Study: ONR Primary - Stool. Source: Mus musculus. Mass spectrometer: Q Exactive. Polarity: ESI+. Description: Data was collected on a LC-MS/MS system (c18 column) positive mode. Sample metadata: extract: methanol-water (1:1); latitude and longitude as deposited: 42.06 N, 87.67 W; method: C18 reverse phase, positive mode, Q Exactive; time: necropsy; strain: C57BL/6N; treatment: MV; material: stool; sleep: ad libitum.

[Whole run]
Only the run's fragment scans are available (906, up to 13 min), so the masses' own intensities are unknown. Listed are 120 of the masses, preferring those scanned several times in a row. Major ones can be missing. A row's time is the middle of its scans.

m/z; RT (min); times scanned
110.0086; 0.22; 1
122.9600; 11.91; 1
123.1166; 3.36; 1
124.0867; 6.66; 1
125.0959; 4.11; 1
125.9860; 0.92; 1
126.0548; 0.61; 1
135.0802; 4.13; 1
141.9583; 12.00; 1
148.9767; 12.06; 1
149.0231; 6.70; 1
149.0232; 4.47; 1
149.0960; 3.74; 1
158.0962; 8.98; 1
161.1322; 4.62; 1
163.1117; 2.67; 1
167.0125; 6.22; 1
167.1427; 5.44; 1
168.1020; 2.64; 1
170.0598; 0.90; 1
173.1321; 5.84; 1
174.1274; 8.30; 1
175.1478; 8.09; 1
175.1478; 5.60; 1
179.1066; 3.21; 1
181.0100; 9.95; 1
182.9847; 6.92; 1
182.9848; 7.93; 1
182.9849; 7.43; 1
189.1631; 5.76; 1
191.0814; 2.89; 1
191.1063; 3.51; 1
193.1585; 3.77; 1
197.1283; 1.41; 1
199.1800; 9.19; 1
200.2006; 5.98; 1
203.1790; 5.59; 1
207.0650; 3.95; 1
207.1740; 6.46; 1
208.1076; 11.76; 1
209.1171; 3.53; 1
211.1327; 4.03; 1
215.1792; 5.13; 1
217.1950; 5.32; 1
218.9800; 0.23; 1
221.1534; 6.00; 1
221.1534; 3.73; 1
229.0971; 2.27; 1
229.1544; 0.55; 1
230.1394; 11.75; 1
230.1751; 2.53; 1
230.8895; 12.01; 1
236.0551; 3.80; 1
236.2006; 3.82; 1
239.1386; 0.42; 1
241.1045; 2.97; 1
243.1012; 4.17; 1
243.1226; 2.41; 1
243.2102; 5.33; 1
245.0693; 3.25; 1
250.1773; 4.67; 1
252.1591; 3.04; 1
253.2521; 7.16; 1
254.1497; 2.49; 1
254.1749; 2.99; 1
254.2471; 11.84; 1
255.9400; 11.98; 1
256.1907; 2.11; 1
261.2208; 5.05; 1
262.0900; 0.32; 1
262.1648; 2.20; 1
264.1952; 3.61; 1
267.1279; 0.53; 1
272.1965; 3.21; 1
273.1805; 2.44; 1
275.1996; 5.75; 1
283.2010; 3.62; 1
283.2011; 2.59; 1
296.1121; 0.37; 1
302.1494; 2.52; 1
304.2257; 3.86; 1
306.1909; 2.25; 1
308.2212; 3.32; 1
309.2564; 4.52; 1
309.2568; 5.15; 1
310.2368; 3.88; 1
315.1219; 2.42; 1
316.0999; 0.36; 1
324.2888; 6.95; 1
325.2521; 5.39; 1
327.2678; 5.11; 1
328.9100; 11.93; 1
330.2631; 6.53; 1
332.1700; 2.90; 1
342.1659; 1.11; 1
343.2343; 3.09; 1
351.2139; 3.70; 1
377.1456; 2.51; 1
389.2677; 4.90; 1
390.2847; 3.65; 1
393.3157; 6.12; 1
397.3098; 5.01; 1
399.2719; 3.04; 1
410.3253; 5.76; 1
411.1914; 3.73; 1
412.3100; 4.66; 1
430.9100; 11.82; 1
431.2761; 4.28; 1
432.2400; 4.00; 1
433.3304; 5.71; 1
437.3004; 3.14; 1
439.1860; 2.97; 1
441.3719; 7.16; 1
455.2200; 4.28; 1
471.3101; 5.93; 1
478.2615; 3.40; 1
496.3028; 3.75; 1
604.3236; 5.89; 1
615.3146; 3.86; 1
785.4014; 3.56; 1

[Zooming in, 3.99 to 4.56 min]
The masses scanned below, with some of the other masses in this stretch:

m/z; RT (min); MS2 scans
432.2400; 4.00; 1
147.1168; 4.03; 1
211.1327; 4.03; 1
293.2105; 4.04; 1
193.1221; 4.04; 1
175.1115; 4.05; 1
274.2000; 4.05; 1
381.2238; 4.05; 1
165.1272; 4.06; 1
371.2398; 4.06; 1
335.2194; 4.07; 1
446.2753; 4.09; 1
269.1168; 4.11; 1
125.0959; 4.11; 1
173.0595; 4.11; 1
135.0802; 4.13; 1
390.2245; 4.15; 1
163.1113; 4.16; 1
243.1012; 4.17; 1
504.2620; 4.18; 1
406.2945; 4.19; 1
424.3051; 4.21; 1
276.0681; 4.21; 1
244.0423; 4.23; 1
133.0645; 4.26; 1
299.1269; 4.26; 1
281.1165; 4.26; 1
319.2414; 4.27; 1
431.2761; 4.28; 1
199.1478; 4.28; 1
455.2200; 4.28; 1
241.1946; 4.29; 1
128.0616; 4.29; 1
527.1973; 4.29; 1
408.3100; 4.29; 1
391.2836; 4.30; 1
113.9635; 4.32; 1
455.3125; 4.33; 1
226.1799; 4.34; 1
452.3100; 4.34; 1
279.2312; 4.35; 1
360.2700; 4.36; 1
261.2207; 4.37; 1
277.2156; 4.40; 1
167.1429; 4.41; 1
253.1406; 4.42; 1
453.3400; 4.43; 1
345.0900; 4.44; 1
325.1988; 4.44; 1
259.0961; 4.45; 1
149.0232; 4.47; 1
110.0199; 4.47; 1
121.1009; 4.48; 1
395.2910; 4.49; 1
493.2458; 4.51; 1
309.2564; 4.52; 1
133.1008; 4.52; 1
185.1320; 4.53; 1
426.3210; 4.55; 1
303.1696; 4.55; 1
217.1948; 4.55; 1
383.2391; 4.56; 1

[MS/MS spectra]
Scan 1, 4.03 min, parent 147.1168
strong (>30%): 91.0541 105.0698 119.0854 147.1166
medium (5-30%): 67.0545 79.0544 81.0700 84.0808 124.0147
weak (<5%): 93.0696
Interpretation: Composition C11H15+; not identified further.
Peak formulas, by exact mass:
147.1166 = C11H15+ (precursor)
119.0854 = C9H11+
105.0698 = C8H9+
93.0696 = C7H9+
91.0541 = C7H7+
81.0700 = C6H9+
79.0544 = C6H7+
67.0545 = C5H7+

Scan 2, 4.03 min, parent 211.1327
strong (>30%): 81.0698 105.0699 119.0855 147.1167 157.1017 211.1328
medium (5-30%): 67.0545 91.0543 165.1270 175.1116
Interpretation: Composition C12H19O3+; not identified further.
Peak formulas, by exact mass:
211.1328 = C12H19O3+ (precursor)
175.1116 = C12H15O+
165.1270 = C11H17O+
157.1017 = C12H13+
147.1167 = C11H15+
119.0855 = C9H11+
105.0699 = C8H9+
91.0543 = C7H7+
81.0698 = C6H9+
67.0545 = C5H7+

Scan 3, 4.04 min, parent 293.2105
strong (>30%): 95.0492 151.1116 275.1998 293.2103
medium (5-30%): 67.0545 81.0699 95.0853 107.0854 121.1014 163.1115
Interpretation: Composition C18H29O3+; not identified further.
Peak formulas, by exact mass:
293.2103 = C18H29O3+ (precursor)
275.1998 = C18H27O2+
163.1115 = C11H15O+
151.1116 = C10H15O+
121.1014 = C9H13+
107.0854 = C8H11+
95.0853 = C7H11+
95.0492 = C6H7O+
81.0699 = C6H9+
67.0545 = C5H7+

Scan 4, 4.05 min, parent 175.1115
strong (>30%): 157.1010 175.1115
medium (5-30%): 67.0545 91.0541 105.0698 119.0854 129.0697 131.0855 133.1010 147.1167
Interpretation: Composition C12H15O+; not identified further. May be an in-source fragment.
Peak formulas, by exact mass:
175.1115 = C12H15O+ (precursor)
157.1010 = C12H13+
147.1167 = C11H15+
133.1010 = C10H13+
131.0855 = C10H11+
129.0697 = C10H9+
119.0854 = C9H11+
105.0698 = C8H9+
91.0541 = C7H7+
67.0545 = C5H7+

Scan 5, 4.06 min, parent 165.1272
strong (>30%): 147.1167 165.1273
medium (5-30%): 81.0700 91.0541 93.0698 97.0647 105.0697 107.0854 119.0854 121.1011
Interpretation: Composition C11H17O+; not identified further. Class: Organooxygen compounds.
Peak formulas, by exact mass:
165.1273 = C11H17O+ (precursor)
147.1167 = C11H15+
121.1011 = C9H13+
119.0854 = C9H11+
107.0854 = C8H11+
105.0697 = C8H9+
97.0647 = C6H9O+
93.0698 = C7H9+
91.0541 = C7H7+
81.0700 = C6H9+

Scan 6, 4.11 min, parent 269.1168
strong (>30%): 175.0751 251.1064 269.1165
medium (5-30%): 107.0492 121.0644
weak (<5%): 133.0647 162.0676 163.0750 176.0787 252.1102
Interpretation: Composition C17H17O3+; not identified further.
Peak formulas, by exact mass:
269.1165 = C17H17O3+ (precursor)
251.1064 = C17H15O2+
175.0751 = C11H11O2+
121.0644 = C8H9O+
107.0492 = C7H7O+

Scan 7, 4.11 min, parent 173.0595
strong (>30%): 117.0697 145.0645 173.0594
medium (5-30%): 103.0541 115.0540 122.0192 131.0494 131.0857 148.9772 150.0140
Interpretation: Composition C11H9O2+; not identified further.
Peak formulas, by exact mass:
173.0594 = C11H9O2+ (precursor)
145.0645 = C10H9O+
131.0494 = C9H7O+
117.0697 = C9H9+
115.0540 = C9H7+
103.0541 = C8H7+

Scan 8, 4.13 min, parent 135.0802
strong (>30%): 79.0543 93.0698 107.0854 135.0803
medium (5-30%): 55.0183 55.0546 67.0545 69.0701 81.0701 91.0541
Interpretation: Composition C9H11O+; not identified further.
Peak formulas, by exact mass:
135.0803 = C9H11O+ (precursor)
107.0854 = C8H11+
93.0698 = C7H9+
91.0541 = C7H7+
81.0701 = C6H9+
79.0543 = C6H7+
69.0701 = C5H9+
67.0545 = C5H7+
55.0546 = C4H7+
55.0183 = C3H3O+

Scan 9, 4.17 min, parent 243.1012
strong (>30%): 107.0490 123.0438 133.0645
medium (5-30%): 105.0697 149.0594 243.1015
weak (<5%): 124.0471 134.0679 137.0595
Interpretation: [M+H]+, C15H14O3, Oc1ccc(C2COc3cc(O)ccc3C2)cc1, Equol [level 2]. Belongs to Phenylpropanoids and polyketides > Isoflavonoids.
Peak formulas, by exact mass:
243.1015 = C15H15O3+ (precursor)
149.0594 = C9H9O2+ from *C1COc2cc(O)ccc2C1
137.0595 = C8H9O2+
133.0645 = C9H9O+
123.0438 = C7H7O2+
107.0490 = C7H7O+ hydroxybenzyl
105.0697 = C8H9+

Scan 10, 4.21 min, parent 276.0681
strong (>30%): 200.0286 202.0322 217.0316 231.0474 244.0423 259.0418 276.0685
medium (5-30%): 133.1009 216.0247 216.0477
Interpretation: Composition C14H14NO3S+; not identified further.
Peak formulas, by exact mass:
276.0685 = C14H14NO3S+ (precursor)
259.0418 = C14H11O3S+
244.0423 = C13H10NO2S+
231.0474 = C13H11O2S+
217.0316 = C12H9O2S+
216.0477 = C12H10NOS+
216.0247 = C12H8O2S+•
202.0322 = C11H8NOS+
200.0286 = C12H8OS+•

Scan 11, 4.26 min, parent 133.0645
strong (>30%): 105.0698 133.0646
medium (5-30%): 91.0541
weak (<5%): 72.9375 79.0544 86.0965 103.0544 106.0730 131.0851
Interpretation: Composition C9H9O+; not identified further.
Peak formulas, by exact mass:
133.0646 = C9H9O+ (precursor)
105.0698 = C8H9+
91.0541 = C7H7+

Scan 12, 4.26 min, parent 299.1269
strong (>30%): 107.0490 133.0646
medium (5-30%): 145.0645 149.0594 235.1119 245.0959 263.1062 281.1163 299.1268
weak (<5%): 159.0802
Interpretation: Level 2: Enterolactone | C18H18O4 | [M+H]+ | O=C1OCC(Cc2cccc(O)c2)C1Cc1cccc(O)c1. (Lignans, neolignans and related compounds > Furanoid lignans).
Peak formulas, by exact mass:
299.1268 = C18H19O4+ (precursor)
281.1163 = C18H17O3+
263.1062 = C18H15O2+
245.0959 = C18H13O+
235.1119 = C17H15O+
159.0802 = C11H11O+
149.0594 = C9H9O2+
145.0645 = C10H9O+
133.0646 = C9H9O+
107.0490 = C7H7O+ from *Cc1cccc(O)c1

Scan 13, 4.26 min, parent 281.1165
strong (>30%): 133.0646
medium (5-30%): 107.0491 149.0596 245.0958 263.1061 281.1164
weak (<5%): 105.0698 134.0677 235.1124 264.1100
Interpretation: Comes out with scan 12, and together they fit one molecule, C18H18O4, as [M+H]+ there and [M+H-H2O]+ here. The ion is then C18H17O3+.
Peak formulas, by exact mass:
281.1164 = C18H17O3+ (precursor)
263.1061 = C18H15O2+
245.0958 = C18H13O+
149.0596 = C9H9O2+
133.0646 = C9H9O+
107.0491 = C7H7O+

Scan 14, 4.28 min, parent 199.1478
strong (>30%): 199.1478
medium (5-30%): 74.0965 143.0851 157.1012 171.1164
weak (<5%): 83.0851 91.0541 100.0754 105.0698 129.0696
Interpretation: Composition C15H19+; not identified further.
Peak formulas, by exact mass:
199.1478 = C15H19+ (precursor)
171.1164 = C13H15+
157.1012 = C12H13+
143.0851 = C11H11+
129.0696 = C10H9+
105.0698 = C8H9+
91.0541 = C7H7+
83.0851 = C6H11+

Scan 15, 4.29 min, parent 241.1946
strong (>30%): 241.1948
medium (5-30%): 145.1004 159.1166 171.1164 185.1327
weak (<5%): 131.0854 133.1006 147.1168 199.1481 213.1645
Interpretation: Composition C18H25+; not identified further.
Peak formulas, by exact mass:
241.1948 = C18H25+ (precursor)
213.1645 = C16H21+
199.1481 = C15H19+
185.1327 = C14H17+
171.1164 = C13H15+
159.1166 = C12H15+
147.1168 = C11H15+
145.1004 = C11H13+
133.1006 = C10H13+
131.0854 = C10H11+

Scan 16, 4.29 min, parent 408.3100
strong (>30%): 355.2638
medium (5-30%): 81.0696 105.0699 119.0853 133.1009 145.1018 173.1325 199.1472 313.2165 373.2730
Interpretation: Composition C24H42NO4+; not identified further. Class: Steroids and steroid derivatives.
Peak formulas, by exact mass:
373.2730 = C24H37O3+
355.2638 = C24H35O2+
313.2165 = C21H29O2+
199.1472 = C15H19+
173.1325 = C13H17+
145.1018 = C11H13+
133.1009 = C10H13+
119.0853 = C9H11+
105.0699 = C8H9+
81.0696 = C6H9+
Candidates for C24H38O4 [M+NH4]+, with the chance of each:
Apocholic acid, CC(CCC(=O)O)C1CCC2=C3CCC4CC(O)CCC4(C)C3CC(O)C21C: 37%
7alpha-hydroxy-3-oxo-5beta-cholan-24-oate, CC(CCC(=O)O)C1CCC2C3C(O)CC4CC(=O)CCC4(C)C3CCC12C: 7%
not listed: 56%

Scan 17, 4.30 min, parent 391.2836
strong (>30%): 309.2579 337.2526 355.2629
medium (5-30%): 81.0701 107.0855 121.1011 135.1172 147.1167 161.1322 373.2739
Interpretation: Composition C24H39O4+; not identified further. Class: Steroids and steroid derivatives.
Peak formulas, by exact mass:
373.2739 = C24H37O3+
355.2629 = C24H35O2+
337.2526 = C24H33O+
309.2579 = C23H33+
161.1322 = C12H17+
147.1167 = C11H15+
135.1172 = C10H15+
121.1011 = C9H13+
107.0855 = C8H11+
81.0701 = C6H9+

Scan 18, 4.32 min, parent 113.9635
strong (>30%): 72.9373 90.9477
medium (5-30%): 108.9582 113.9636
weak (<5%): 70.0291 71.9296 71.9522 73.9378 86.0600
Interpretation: Probably not a sample metabolite as such: iron adduct ion, FeC2H4NO+.

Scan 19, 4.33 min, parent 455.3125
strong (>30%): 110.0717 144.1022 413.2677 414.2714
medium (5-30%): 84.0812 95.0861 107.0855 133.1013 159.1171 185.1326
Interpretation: Small ions: 159.1171 C12H15+, 144.1022 C7H14NO2+, 133.1013 C10H13+, 107.0855 C8H11+, 95.0861 C7H11+, 84.0812 C5H10N+. Often a marker: 84.0812 (lysine or pipecolate immonium); isomers are possible.

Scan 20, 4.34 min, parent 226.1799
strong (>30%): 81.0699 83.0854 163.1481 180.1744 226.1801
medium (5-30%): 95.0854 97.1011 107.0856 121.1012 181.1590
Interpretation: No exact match. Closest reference: FA 13:1;O2 ([M+H-H2O]+ 227.1642), shifted by -0.9840 (+HN -O). (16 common, 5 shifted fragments) Ion formula C13H24NO2+. Suggests O replaced by NH (such as acid to amide). Treat the relationship as a lead only.
Peak formulas, by exact mass:
226.1801 = C13H24NO2+ (precursor)
181.1590 = C12H21O+
180.1744 = C12H22N+
163.1481 = C12H19+
121.1012 = C9H13+
107.0856 = C8H11+
97.1011 = C7H13+
95.0854 = C7H11+
83.0854 = C6H11+
81.0699 = C6H9+

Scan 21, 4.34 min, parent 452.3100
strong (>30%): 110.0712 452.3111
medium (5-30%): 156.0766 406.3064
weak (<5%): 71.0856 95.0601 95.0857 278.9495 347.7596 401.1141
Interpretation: Likely formula C24H41N3O5 ([M+H]+, ion C24H42N3O5+). Class: Carboxylic acids and derivatives.
Peak formulas, by exact mass:
452.3111 = C24H42N3O5+ (precursor)
406.3064 = C23H40N3O3+
156.0766 = C6H10N3O2+
110.0712 = C5H8N3+
95.0857 = C7H11+
95.0601 = C5H7N2+
71.0856 = C5H11+
Candidates for C24H41N3O5 [M+H]+, with the chance of each:
O=C(O)CCCCCCCCCCCCCCCCC(=O)NC(Cc1cnc[nH]1)C(=O)O (in silico): 12%
O=C(CCCCCCCC1OC1CCCCCCCCO)NC(Cc1cnc[nH]1)C(=O)O (in silico): 4%
not listed: 84%

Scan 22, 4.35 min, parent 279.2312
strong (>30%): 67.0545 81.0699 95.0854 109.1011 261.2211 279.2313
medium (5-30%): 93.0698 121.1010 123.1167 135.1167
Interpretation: Composition C18H31O2+; not identified further. Class: Fatty Acyls.
Peak formulas, by exact mass:
279.2313 = C18H31O2+ (precursor)
261.2211 = C18H29O+
135.1167 = C10H15+
123.1167 = C9H15+
121.1010 = C9H13+
109.1011 = C8H13+
95.0854 = C7H11+
93.0698 = C7H9+
81.0699 = C6H9+
67.0545 = C5H7+

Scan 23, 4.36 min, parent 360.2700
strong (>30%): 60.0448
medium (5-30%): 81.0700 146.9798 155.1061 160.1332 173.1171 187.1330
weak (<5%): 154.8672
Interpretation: Small ions: 160.1332 C8H18NO2+, 81.0700 C6H9+, 60.0448 C2H6NO+.

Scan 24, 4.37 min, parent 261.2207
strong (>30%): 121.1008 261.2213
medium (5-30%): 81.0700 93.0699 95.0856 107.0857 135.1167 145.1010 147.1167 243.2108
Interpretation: Composition C18H29O+; not identified further.
Peak formulas, by exact mass:
261.2213 = C18H29O+ (precursor)
243.2108 = C18H27+
147.1167 = C11H15+
145.1010 = C11H13+
135.1167 = C10H15+
121.1008 = C9H13+
107.0857 = C8H11+
95.0856 = C7H11+
93.0699 = C7H9+
81.0700 = C6H9+

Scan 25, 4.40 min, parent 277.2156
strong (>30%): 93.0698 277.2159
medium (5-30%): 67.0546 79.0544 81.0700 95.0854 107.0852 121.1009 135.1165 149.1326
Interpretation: Composition C18H29O2+; not identified further.
Peak formulas, by exact mass:
277.2159 = C18H29O2+ (precursor)
149.1326 = C11H17+
135.1165 = C10H15+
121.1009 = C9H13+
107.0852 = C8H11+
95.0854 = C7H11+
93.0698 = C7H9+
81.0700 = C6H9+
79.0544 = C6H7+
67.0546 = C5H7+

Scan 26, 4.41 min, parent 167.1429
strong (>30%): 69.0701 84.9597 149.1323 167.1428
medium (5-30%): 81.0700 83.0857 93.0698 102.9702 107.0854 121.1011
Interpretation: Composition C11H19O+; not identified further.
Peak formulas, by exact mass:
167.1428 = C11H19O+ (precursor)
149.1323 = C11H17+
121.1011 = C9H13+
107.0854 = C8H11+
93.0698 = C7H9+
83.0857 = C6H11+
81.0700 = C6H9+
69.0701 = C5H9+

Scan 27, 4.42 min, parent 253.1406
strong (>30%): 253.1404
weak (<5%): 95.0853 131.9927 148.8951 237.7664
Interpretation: Best ion formula, uncertain: C12H22NaO4+.

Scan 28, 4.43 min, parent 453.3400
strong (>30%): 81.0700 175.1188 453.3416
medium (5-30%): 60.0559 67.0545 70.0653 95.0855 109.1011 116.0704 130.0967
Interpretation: Small ions: 130.0967 C5H12N3O+, 116.0704 C5H10NO2+, 109.1011 C8H13+, 95.0855 C7H11+, 81.0700 C6H9+, 70.0653 C4H8N+, 67.0545 C5H7+.

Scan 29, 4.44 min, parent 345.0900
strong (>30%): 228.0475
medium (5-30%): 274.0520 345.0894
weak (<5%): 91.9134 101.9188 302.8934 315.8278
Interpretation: Likely formula C17H16N2O4S ([M+H]+, ion C17H17N2O4S+). This scan alone may not settle the call.
Peak formulas, by exact mass:
345.0894 = C17H17N2O4S+ (precursor)
274.0520 = C14H12NO3S+
228.0475 = C13H10NOS+

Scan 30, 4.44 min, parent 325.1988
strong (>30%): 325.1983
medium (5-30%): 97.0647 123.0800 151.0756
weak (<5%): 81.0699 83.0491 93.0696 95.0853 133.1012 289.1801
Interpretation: Small ions: 133.1012 C10H13+, 97.0647 C6H9O+, 95.0853 C7H11+, 93.0696 C7H9+, 83.0491 C5H7O+, 81.0699 C6H9+.

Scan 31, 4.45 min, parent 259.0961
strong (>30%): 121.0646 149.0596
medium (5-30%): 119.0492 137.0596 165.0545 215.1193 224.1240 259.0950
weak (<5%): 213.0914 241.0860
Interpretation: C15H14O4, seen as [M+H]+; assigned to O-Desmethylangolensin, CC(C(=O)c1ccc(O)cc1O)c1ccc(O)cc1. Class: Stilbenes.
Peak formulas, by exact mass:
259.0950 = C15H15O4+ (precursor)
241.0860 = C15H13O3+
213.0914 = C14H13O2+
165.0545 = C9H9O3+ from *C(C)C(=O)c1ccc(O)cc1O
149.0596 = C9H9O2+ from *C(=O)C(C)c1ccc(O)cc1
137.0596 = C8H9O2+
121.0646 = C8H9O+ from *C(C)c1ccc(O)cc1
119.0492 = C8H7O+
Candidates for C15H14O4 [M+H]+, with the chance of each:
O-Desmethylangolensin, CC(C(=O)c1ccc(O)cc1O)c1ccc(O)cc1: 97%
not listed: 3%

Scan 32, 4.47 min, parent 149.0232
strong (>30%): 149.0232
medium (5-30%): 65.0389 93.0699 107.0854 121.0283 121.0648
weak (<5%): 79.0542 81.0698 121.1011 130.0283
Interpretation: Composition C8H5O3+; not identified further.

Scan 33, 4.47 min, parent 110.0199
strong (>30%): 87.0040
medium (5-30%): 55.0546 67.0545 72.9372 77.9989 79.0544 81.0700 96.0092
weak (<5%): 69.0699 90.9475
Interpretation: Unknown.

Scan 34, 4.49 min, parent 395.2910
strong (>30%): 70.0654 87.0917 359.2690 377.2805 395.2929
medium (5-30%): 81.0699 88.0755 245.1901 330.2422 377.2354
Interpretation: Composition C22H39N2O4+; not identified further.
Peak formulas, by exact mass:
395.2929 = C22H39N2O4+ (precursor)
377.2805 = C22H37N2O3+
359.2690 = C22H35N2O2+
330.2422 = C21H32NO2+
245.1901 = C17H25O+
88.0755 = C4H10NO+
87.0917 = C4H11N2+
81.0699 = C6H9+
70.0654 = C4H8N+

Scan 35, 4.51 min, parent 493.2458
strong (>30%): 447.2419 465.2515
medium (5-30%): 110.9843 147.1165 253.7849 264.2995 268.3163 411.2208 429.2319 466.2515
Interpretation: Ranked ion formulas (unconfirmed): C23H43O7P2+, score 0.20. Neutral losses: CO to 465.2515, CH2O2 to 447.2419. Small ions: 147.1165 C11H15+.

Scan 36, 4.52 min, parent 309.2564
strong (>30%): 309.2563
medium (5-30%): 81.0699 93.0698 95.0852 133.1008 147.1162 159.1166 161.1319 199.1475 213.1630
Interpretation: Best ion formula, uncertain: C23H33+. This ion alone may not settle the call.
Peak formulas, by exact mass:
309.2563 = C23H33+ (precursor)
213.1630 = C16H21+
199.1475 = C15H19+
161.1319 = C12H17+
159.1166 = C12H15+
147.1162 = C11H15+
133.1008 = C10H13+
95.0852 = C7H11+
93.0698 = C7H9+
81.0699 = C6H9+

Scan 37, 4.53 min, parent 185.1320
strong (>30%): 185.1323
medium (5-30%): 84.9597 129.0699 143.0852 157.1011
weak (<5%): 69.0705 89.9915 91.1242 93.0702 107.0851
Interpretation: Composition C14H17+; not identified further.
Peak formulas, by exact mass:
185.1323 = C14H17+ (precursor)
157.1011 = C12H13+
143.0852 = C11H11+
129.0699 = C10H9+
107.0851 = C8H11+
93.0702 = C7H9+
69.0705 = C5H9+

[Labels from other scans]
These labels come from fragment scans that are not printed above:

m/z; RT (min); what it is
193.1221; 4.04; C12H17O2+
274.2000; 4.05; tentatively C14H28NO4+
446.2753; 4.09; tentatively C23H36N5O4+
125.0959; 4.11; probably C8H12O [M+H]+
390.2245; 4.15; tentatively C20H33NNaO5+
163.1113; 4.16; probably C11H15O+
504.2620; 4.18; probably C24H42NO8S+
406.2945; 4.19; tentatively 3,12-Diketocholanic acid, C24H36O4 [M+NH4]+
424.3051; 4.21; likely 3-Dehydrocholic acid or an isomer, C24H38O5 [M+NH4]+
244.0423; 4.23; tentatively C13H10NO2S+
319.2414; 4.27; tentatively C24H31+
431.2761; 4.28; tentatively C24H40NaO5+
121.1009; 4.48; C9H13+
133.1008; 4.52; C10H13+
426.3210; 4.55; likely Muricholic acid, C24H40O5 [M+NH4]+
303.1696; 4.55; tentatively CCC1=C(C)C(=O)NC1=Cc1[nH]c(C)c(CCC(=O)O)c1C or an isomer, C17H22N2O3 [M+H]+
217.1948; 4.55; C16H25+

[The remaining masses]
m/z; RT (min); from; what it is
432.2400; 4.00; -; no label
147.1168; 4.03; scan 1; C11H15+
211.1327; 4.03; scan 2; C12H19O3+
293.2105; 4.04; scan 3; C18H29O3+
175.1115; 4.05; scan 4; C12H15O+
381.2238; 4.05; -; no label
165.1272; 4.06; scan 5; C11H17O+
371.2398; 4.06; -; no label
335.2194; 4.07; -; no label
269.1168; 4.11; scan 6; C17H17O3+
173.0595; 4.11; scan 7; C11H9O2+
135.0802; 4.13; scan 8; C9H11O+
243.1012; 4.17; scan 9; putatively Equol, C15H14O3 [M+H]+
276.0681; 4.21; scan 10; C14H14NO3S+
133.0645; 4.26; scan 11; C9H9O+
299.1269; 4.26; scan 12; putatively Enterolactone, C18H18O4 [M+H]+
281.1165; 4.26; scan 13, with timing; probably [M+H-H2O]+ of the molecule that gives 299.1269 (putatively Enterolactone)
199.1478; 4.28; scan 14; C15H19+
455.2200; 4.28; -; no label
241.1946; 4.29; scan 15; C18H25+
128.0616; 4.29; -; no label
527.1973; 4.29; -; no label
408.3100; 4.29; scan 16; C24H42NO4+
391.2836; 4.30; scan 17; C24H39O4+
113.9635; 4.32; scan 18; probably an iron adduct ion
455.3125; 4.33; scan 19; no label
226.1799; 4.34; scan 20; C13H24NO2+
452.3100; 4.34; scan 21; probably C24H41N3O5 [M+H]+
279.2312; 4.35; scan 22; C18H31O2+
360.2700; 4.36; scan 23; no label
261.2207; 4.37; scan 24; C18H29O+
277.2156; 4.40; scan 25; C18H29O2+
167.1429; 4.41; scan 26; C11H19O+
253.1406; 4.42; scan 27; tentatively C12H22NaO4+
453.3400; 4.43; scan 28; no label
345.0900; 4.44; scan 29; probably C17H16N2O4S [M+H]+
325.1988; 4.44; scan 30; no label
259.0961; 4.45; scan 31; O-Desmethylangolensin, C15H14O4 [M+H]+
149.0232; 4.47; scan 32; probably C8H5O3+
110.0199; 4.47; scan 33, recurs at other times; no label (perhaps background, or a peak's tail)
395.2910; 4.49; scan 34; C22H39N2O4+
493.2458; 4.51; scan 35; no label
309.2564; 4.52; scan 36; tentatively C23H33+
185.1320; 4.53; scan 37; C14H17+
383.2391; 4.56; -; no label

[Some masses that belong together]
- At 4.26 min, 2 masses probably come from one molecule, putatively Enterolactone (C18H18O4): 299.1269 [M+H]+ and 281.1165 [M+H-H2O]+.